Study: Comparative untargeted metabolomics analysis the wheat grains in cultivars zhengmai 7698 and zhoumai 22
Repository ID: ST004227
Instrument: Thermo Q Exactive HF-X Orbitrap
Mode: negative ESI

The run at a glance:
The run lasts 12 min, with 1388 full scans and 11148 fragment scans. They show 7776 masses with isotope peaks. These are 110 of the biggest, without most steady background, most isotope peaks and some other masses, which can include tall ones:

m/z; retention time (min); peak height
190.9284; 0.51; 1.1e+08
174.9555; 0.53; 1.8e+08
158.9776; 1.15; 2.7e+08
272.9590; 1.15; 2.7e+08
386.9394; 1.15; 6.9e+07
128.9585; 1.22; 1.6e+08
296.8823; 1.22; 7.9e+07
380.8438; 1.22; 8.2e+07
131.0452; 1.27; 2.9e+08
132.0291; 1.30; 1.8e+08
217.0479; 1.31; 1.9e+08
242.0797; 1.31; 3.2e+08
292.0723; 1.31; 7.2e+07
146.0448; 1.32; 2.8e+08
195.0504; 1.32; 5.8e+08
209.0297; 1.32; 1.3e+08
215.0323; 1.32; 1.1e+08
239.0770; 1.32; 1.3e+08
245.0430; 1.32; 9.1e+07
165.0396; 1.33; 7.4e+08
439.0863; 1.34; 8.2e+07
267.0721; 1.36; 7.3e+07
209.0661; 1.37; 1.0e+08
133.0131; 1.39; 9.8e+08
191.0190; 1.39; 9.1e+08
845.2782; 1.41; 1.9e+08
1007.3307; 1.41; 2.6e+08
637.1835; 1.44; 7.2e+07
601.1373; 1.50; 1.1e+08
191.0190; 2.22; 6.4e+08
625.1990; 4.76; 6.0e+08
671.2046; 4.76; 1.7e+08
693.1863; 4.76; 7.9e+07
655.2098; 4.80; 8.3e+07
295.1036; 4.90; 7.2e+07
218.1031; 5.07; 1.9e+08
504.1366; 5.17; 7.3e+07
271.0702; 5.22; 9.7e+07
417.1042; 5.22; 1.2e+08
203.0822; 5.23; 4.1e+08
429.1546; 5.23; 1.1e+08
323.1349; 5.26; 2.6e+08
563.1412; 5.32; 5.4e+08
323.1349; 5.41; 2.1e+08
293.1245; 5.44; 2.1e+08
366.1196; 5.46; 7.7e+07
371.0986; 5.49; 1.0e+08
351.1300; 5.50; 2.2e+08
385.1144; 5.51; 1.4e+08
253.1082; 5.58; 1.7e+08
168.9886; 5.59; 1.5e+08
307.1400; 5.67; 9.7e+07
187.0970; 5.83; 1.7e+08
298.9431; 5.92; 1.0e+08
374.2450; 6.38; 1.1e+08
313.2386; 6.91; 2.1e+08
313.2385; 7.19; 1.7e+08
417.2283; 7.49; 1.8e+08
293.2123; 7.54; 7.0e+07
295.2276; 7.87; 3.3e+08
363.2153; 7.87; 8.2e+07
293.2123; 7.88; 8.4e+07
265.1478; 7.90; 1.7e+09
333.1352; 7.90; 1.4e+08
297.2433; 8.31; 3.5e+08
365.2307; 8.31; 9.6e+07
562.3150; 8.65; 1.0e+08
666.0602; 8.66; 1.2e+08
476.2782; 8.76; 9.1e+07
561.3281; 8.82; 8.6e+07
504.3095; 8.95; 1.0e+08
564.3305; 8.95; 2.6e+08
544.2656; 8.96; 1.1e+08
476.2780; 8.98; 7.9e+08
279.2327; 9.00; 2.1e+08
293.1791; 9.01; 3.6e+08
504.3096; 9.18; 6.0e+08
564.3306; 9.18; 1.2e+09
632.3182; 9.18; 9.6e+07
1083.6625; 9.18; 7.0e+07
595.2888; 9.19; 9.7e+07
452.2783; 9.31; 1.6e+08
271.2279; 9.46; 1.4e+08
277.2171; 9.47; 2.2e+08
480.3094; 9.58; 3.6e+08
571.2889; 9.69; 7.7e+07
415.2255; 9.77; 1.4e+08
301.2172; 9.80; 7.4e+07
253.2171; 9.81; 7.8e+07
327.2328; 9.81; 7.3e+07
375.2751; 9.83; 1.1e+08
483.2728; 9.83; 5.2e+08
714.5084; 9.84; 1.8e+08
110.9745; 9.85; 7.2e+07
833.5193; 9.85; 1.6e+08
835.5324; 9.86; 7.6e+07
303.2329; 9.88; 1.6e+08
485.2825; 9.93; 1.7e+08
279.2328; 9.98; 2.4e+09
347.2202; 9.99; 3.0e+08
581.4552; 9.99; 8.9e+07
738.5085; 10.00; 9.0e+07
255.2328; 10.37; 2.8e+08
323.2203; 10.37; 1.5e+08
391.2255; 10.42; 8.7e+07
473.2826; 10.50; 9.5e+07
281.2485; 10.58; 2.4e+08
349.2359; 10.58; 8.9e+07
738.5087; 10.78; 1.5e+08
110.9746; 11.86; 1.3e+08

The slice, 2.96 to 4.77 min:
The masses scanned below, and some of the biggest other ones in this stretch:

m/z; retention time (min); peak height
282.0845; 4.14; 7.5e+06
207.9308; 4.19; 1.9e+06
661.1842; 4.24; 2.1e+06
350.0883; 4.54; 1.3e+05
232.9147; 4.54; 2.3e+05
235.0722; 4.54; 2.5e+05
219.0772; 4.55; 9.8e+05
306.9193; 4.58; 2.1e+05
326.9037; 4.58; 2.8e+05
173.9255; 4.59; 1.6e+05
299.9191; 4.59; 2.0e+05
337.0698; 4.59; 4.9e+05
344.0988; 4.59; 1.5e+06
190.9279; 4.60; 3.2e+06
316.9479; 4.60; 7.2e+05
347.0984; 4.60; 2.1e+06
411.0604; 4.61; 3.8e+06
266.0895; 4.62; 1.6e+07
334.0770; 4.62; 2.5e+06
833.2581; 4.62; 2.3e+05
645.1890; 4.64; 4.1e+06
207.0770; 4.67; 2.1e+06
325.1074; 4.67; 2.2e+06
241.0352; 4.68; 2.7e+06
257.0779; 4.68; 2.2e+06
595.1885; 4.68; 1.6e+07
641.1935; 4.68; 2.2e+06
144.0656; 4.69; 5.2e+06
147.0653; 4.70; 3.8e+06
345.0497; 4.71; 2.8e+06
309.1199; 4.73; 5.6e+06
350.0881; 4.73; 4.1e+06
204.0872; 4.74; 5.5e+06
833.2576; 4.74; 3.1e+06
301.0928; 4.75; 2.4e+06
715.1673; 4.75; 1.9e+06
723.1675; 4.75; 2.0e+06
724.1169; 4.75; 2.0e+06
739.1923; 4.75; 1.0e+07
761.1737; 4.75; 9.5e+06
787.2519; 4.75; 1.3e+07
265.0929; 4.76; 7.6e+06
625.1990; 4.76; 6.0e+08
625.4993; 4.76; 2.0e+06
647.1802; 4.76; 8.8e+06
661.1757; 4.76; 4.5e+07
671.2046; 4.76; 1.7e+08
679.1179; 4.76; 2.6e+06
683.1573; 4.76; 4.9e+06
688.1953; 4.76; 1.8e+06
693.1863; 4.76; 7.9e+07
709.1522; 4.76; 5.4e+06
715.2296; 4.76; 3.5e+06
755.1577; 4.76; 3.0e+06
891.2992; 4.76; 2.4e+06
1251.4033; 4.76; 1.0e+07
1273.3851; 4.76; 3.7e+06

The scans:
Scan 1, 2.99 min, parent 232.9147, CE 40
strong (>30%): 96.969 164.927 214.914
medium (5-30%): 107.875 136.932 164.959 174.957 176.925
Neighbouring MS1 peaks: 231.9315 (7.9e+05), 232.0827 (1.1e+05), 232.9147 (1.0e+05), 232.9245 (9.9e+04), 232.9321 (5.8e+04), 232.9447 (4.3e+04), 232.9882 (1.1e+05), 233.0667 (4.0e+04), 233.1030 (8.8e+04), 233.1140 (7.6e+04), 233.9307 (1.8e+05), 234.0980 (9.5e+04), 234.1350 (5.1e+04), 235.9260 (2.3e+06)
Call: Reads as inorganic or metal-containing ion. Confidence 0.80. The spectrum may be mixed.

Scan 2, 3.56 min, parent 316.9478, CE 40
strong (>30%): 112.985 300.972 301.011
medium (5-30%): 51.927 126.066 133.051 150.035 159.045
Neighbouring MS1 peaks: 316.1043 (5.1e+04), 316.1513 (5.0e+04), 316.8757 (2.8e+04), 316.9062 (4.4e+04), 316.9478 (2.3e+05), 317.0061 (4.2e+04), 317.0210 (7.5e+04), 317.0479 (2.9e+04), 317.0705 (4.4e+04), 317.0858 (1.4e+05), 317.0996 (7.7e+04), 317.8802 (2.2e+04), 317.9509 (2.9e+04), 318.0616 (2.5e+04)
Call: Unknown. The spectrum may be mixed.

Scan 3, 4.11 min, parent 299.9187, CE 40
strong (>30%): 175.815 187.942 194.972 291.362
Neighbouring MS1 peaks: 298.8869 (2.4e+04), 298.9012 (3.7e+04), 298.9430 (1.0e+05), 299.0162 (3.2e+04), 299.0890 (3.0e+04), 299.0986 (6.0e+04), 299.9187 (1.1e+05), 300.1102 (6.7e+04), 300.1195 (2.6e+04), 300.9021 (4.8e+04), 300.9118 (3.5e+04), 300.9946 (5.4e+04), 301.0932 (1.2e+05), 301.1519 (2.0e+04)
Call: Reads as inorganic or metal-containing ion. Confidence 0.65. The spectrum may be mixed.

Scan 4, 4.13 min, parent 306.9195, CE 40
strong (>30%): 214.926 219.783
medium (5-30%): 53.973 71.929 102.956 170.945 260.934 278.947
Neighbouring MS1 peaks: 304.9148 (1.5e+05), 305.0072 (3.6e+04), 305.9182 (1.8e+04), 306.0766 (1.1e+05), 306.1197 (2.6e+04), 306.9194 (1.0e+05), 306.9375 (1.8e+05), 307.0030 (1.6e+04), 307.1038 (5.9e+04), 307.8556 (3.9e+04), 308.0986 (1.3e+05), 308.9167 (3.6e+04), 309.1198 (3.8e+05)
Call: Reads as inorganic or metal-containing ion. Confidence 0.80. The spectrum may be mixed.

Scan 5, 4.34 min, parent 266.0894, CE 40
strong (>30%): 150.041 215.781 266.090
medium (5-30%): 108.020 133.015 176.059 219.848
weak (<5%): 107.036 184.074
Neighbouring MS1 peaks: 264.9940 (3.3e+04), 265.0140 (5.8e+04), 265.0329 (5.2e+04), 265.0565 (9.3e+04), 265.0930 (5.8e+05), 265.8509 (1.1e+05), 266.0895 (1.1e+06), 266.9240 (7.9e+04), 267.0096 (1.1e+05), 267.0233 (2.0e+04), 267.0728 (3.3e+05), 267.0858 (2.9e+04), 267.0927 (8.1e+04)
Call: Level 2: 2'-Deoxyguanosine | C10H13N5O4 | [M-H]- | N=c1nc(O)c2ncn(C3CC(O)C(CO)O3)c2[nH]1. Class: Purine nucleosides.
Peak assignments: 107.036: C4H3N4-; 108.020: C4H2N3O-; 150.041: C5H4N5O- (piece *n1cnc2c(O)nc(=N)[nH]c21); 266.090: precursor

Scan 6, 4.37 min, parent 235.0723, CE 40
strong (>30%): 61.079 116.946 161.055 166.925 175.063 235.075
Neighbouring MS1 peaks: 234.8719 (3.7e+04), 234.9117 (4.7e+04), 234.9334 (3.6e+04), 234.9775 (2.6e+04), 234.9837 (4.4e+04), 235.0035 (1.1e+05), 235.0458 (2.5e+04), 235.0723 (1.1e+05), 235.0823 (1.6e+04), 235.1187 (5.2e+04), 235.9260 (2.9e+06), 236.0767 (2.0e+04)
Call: Ion formula probably C11H11N2O4-. The spectrum may be mixed.

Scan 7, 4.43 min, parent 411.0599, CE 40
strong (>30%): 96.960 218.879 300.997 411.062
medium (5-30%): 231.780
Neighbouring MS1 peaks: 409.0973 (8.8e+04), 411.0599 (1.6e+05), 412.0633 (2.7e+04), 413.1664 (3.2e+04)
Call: Reads as inorganic or metal-containing ion. Confidence 0.65.

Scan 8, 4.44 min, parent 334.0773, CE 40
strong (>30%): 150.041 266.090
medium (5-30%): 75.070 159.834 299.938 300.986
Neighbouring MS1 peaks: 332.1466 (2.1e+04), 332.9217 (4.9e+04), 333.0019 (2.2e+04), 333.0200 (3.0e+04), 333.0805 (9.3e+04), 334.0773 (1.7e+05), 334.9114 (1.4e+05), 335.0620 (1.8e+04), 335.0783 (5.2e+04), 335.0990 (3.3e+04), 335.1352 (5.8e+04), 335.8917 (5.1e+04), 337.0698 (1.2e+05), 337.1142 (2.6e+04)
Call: Appears at about the same time as scan 5, and together they fit one molecule, C10H13N5O4, as [M-H]- there and [M-H+HCOONa]- here. So this ion is probably C11H13N5NaO6-.

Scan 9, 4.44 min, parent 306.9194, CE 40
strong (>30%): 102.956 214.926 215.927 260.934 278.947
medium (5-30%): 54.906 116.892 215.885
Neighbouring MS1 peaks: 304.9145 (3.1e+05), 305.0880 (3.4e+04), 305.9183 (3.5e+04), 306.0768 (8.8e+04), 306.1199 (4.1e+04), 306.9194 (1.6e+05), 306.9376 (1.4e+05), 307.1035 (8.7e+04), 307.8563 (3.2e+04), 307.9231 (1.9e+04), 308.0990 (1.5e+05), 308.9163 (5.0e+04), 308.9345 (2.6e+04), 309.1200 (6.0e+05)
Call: Reads as inorganic or metal-containing ion. Confidence 0.80. The spectrum may be mixed.

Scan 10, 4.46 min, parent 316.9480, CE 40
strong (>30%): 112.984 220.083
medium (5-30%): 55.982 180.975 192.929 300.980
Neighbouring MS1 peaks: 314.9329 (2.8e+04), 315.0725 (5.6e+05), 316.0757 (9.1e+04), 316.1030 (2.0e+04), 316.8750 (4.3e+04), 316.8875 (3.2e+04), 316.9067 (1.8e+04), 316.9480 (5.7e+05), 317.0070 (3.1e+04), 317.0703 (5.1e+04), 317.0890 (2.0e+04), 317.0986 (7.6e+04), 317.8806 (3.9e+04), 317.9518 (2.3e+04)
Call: Reads as inorganic or metal-containing ion. Confidence 0.65.

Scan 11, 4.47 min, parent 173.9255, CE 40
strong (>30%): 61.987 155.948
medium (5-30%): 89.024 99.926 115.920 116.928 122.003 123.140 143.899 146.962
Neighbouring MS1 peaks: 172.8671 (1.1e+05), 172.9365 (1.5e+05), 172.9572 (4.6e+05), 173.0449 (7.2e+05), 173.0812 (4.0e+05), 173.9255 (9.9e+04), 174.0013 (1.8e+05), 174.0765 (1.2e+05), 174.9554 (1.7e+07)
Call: Reads as inorganic or metal-containing ion. Confidence 0.80. The spectrum may be mixed.

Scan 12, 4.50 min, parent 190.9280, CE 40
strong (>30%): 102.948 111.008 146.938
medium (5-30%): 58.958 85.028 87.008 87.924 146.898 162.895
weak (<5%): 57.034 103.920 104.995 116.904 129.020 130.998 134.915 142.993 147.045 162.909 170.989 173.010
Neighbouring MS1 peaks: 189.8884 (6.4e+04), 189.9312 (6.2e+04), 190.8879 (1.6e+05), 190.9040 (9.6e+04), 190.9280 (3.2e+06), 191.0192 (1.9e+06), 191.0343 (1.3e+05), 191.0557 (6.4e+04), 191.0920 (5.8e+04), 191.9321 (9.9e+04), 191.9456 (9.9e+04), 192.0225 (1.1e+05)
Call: Reads as inorganic or metal-containing ion. Confidence 0.80.

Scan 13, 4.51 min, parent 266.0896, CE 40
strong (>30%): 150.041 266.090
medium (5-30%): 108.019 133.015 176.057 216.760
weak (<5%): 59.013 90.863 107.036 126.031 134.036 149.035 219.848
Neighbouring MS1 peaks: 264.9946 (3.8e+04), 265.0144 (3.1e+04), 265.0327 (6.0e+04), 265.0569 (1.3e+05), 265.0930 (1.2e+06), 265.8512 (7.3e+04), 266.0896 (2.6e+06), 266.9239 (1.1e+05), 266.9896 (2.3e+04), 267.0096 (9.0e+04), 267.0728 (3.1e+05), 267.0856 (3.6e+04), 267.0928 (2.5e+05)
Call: C10H13N5O4, seen as [M-H]-. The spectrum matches 2'-Deoxyguanosine, N=c1nc(O)c2ncn(C3CC(O)C(CO)O3)c2[nH]1 (MSI level 2). Class: Nucleosides, nucleotides, and analogues > Purine nucleosides.
Peak assignments: 59.013: C2H3O2-; 107.036: C4H3N4-; 108.019: C4H2N3O-; 126.031: C4H4N3O2-; 134.036: C6H4N3O-; 149.035: C7H5N2O2-; 150.041: C5H4N5O- (piece *n1cnc2c(O)nc(=N)[nH]c21); 176.057: C7H6N5O- loss of C3H6O3; 266.090: precursor

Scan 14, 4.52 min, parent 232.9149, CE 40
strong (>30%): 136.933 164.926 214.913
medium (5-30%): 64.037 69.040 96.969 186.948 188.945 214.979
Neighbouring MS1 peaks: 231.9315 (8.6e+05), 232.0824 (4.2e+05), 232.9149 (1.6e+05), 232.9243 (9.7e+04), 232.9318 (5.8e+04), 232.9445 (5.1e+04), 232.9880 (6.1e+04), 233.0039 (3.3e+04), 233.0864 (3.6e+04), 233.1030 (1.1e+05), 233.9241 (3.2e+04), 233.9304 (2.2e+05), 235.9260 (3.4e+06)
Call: Reads as inorganic or metal-containing ion. Confidence 0.80. The spectrum may be mixed.

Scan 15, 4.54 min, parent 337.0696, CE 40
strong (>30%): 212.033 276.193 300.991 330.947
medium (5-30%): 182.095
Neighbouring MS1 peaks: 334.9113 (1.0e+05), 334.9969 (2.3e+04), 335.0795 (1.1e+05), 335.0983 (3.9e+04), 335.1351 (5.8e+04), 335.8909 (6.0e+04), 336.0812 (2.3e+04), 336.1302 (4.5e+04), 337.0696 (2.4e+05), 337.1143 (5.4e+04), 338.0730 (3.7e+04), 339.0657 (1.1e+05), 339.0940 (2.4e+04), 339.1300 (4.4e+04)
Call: Ion formula probably C13H18ClO8-. This ion alone may not settle the call. Some main peaks are unassigned, so the spectrum may be mixed.

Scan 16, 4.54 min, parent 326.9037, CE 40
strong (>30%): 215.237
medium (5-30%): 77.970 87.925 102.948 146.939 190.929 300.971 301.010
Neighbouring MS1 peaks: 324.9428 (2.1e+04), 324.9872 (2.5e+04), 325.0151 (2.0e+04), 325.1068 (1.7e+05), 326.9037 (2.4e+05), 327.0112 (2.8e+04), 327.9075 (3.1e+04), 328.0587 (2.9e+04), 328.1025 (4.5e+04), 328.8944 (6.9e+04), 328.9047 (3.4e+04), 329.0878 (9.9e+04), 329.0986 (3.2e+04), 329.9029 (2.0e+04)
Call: Reads as inorganic or metal-containing ion. A better scan would help confirm this. Confidence 0.78.

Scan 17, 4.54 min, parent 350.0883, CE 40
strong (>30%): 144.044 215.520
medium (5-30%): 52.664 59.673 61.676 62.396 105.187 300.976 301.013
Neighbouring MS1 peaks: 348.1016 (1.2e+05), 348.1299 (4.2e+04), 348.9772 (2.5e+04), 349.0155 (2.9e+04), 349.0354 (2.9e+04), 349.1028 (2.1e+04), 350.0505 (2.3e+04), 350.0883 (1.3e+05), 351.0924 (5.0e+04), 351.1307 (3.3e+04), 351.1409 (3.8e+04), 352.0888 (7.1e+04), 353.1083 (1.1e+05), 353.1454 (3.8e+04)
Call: Ion formula probably C16H16NO8-. A better scan would help confirm this. Some main peaks are unassigned, so the spectrum may be mixed.

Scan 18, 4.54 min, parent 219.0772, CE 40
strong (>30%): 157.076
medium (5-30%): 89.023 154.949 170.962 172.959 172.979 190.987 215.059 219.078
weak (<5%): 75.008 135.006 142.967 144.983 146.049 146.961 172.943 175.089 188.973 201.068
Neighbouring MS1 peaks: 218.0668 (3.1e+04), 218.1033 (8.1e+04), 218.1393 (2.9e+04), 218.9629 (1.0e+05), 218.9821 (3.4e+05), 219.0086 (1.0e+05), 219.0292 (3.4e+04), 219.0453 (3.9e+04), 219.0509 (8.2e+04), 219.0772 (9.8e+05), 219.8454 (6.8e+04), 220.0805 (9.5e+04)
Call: Formula candidates: C11H11N2O3- 0.90. The first would be C11H12N2O3 as [M-H]-. If C11H11N2O3-: assigned ions: 157.076 C10H9N2-, 89.023 C3H5O3-.

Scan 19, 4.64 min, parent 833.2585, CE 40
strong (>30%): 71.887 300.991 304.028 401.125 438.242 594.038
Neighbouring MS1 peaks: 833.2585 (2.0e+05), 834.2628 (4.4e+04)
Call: Ion formula probably C32H49O25-. This ion alone may not settle the call.

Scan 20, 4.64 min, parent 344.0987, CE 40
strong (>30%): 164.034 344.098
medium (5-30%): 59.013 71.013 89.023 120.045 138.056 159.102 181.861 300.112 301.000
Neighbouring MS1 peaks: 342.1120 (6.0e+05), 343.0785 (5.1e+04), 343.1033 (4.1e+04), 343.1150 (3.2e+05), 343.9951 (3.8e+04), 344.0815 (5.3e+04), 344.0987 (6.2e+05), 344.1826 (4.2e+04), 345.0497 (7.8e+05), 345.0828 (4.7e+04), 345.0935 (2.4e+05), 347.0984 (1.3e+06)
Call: Likely formula C14H19NO9 ([M-H]-, ion C14H18NO9-). Confidence 0.95.
Possible structures for C14H19NO9 [M-H]- (probability): Cc1ncc(COC2OC(CO)C(O)C(O)C2O)c(C(=O)O)c1O (in silico) 12%; none of these 88%
Peak assignments: 59.013: C2H3O2-; 71.013: C3H3O2-; 89.023: C3H5O3-; 120.045: C7H6NO-; 159.102: C8H15O3-; 164.034: C8H6NO3-; 344.098: precursor

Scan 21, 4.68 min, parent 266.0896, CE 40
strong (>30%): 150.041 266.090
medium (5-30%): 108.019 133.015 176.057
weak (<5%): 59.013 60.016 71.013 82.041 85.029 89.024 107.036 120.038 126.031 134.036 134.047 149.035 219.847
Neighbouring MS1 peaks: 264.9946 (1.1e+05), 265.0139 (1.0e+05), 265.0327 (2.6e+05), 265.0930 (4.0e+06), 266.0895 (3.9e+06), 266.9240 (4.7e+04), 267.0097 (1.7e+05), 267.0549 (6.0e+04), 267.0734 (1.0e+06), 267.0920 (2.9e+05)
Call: [M-H]-, C10H13N5O4, N=c1nc(O)c2ncn(C3CC(O)C(CO)O3)c2[nH]1, 2'-Deoxyguanosine [level 2].
Peak assignments: 59.013: C2H3O2-; 82.041: C3H4N3-; 107.036: C4H3N4-; 108.019: C4H2N3O-; 126.031: C4H4N3O2-; 149.035: C7H5N2O2-; 150.041: C5H4N5O- (piece *n1cnc2c(O)nc(=N)[nH]c21); 176.057: C7H6N5O- loss of C3H6O3; 266.090: precursor

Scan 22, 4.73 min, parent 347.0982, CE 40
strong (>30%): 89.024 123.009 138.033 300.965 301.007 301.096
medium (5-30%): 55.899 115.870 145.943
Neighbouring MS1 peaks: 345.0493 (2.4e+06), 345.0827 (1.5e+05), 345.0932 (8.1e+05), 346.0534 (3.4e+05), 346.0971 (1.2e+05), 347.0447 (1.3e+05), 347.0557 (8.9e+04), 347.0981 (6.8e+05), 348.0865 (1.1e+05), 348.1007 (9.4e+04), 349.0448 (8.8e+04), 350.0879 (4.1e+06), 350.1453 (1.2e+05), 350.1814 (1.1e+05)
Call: The ion is C14H19O10-. A better scan would help confirm this.

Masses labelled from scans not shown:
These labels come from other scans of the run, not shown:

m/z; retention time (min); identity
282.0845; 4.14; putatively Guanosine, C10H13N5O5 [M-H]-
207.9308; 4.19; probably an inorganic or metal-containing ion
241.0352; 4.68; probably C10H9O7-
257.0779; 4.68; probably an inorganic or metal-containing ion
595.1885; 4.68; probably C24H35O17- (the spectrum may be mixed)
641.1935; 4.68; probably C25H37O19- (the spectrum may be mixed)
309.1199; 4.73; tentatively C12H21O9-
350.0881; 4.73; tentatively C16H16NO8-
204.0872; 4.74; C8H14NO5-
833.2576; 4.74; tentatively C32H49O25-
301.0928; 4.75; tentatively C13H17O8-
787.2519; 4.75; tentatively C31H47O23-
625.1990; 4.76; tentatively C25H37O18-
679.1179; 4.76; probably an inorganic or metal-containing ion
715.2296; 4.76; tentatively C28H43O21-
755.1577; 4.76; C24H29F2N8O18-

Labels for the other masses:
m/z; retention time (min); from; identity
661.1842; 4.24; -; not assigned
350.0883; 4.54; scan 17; tentatively C16H16NO8- (the spectrum may be mixed)
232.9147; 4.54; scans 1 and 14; probably an inorganic or metal-containing ion
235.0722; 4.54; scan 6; tentatively C11H11N2O4- (the spectrum may be mixed)
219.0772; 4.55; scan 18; not assigned
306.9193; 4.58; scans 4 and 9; probably an inorganic or metal-containing ion
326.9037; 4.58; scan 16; probably an inorganic or metal-containing ion
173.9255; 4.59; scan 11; probably an inorganic or metal-containing ion
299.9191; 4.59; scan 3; probably an inorganic or metal-containing ion
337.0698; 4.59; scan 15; tentatively C13H18ClO8- (the spectrum may be mixed)
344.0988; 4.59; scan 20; probably C14H19NO9 [M-H]-
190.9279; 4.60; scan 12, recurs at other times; probably an inorganic or metal-containing ion (perhaps background, or a peak's tail)
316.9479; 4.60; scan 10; probably an inorganic or metal-containing ion
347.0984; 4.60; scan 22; probably C14H19O10-
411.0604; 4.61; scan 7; probably an inorganic or metal-containing ion
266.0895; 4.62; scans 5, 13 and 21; putatively 2'-Deoxyguanosine, C10H13N5O4 [M-H]-
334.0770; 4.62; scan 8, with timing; probably [M-H+HCOONa]- of the molecule that gives 266.0895 (putatively 2'-Deoxyguanosine)
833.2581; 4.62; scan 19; tentatively C32H49O25-
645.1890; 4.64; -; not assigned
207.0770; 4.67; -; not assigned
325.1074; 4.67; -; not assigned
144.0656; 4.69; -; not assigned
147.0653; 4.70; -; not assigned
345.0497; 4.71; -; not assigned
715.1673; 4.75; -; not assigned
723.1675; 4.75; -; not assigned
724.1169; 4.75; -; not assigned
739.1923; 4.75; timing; probably [M+CF3COO]- of the molecule that gives 625.1990 (tentatively C25H38O18)
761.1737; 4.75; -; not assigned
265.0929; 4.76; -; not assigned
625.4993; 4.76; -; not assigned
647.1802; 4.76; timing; probably [M+Na-2H]- of the molecule that gives 625.1990 (tentatively C25H38O18)
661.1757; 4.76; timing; probably [M+Cl]- of the molecule that gives 625.1990 (tentatively C25H38O18)
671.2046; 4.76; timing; probably [M+HCOO]- of the molecule that gives 625.1990 (tentatively C25H38O18)
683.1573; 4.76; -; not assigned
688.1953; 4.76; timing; probably [M+NO3]- of the molecule that gives 625.1990 (tentatively C25H38O18)
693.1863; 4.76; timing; probably [M-H+HCOONa]- of the molecule that gives 625.1990 (tentatively C25H38O18)
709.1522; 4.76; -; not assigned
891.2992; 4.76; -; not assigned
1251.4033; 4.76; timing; probably [2M-H]- of the molecule that gives 625.1990 (tentatively C25H38O18)
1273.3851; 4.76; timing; probably [2M+Na-2H]- of the molecule that gives 625.1990 (tentatively C25H38O18)

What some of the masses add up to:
- At 4.62 min, 2 masses probably come from one molecule, putatively 2'-Deoxyguanosine (C10H13N5O4): 266.0895 [M-H]- and 334.0770 [M-H+HCOONa]-.
- At 4.76 min, 9 masses probably come from one molecule, C25H38O18: 625.1990 [M-H]-, 671.2046 [M+HCOO]-, 661.1757 [M+Cl]-, 688.1953 [M+NO3]-, 647.1802 [M+Na-2H]-, 693.1863 [M-H+HCOONa]-, 739.1923 [M+CF3COO]-, 1251.4033 [2M-H]- and 1273.3851 [2M+Na-2H]-.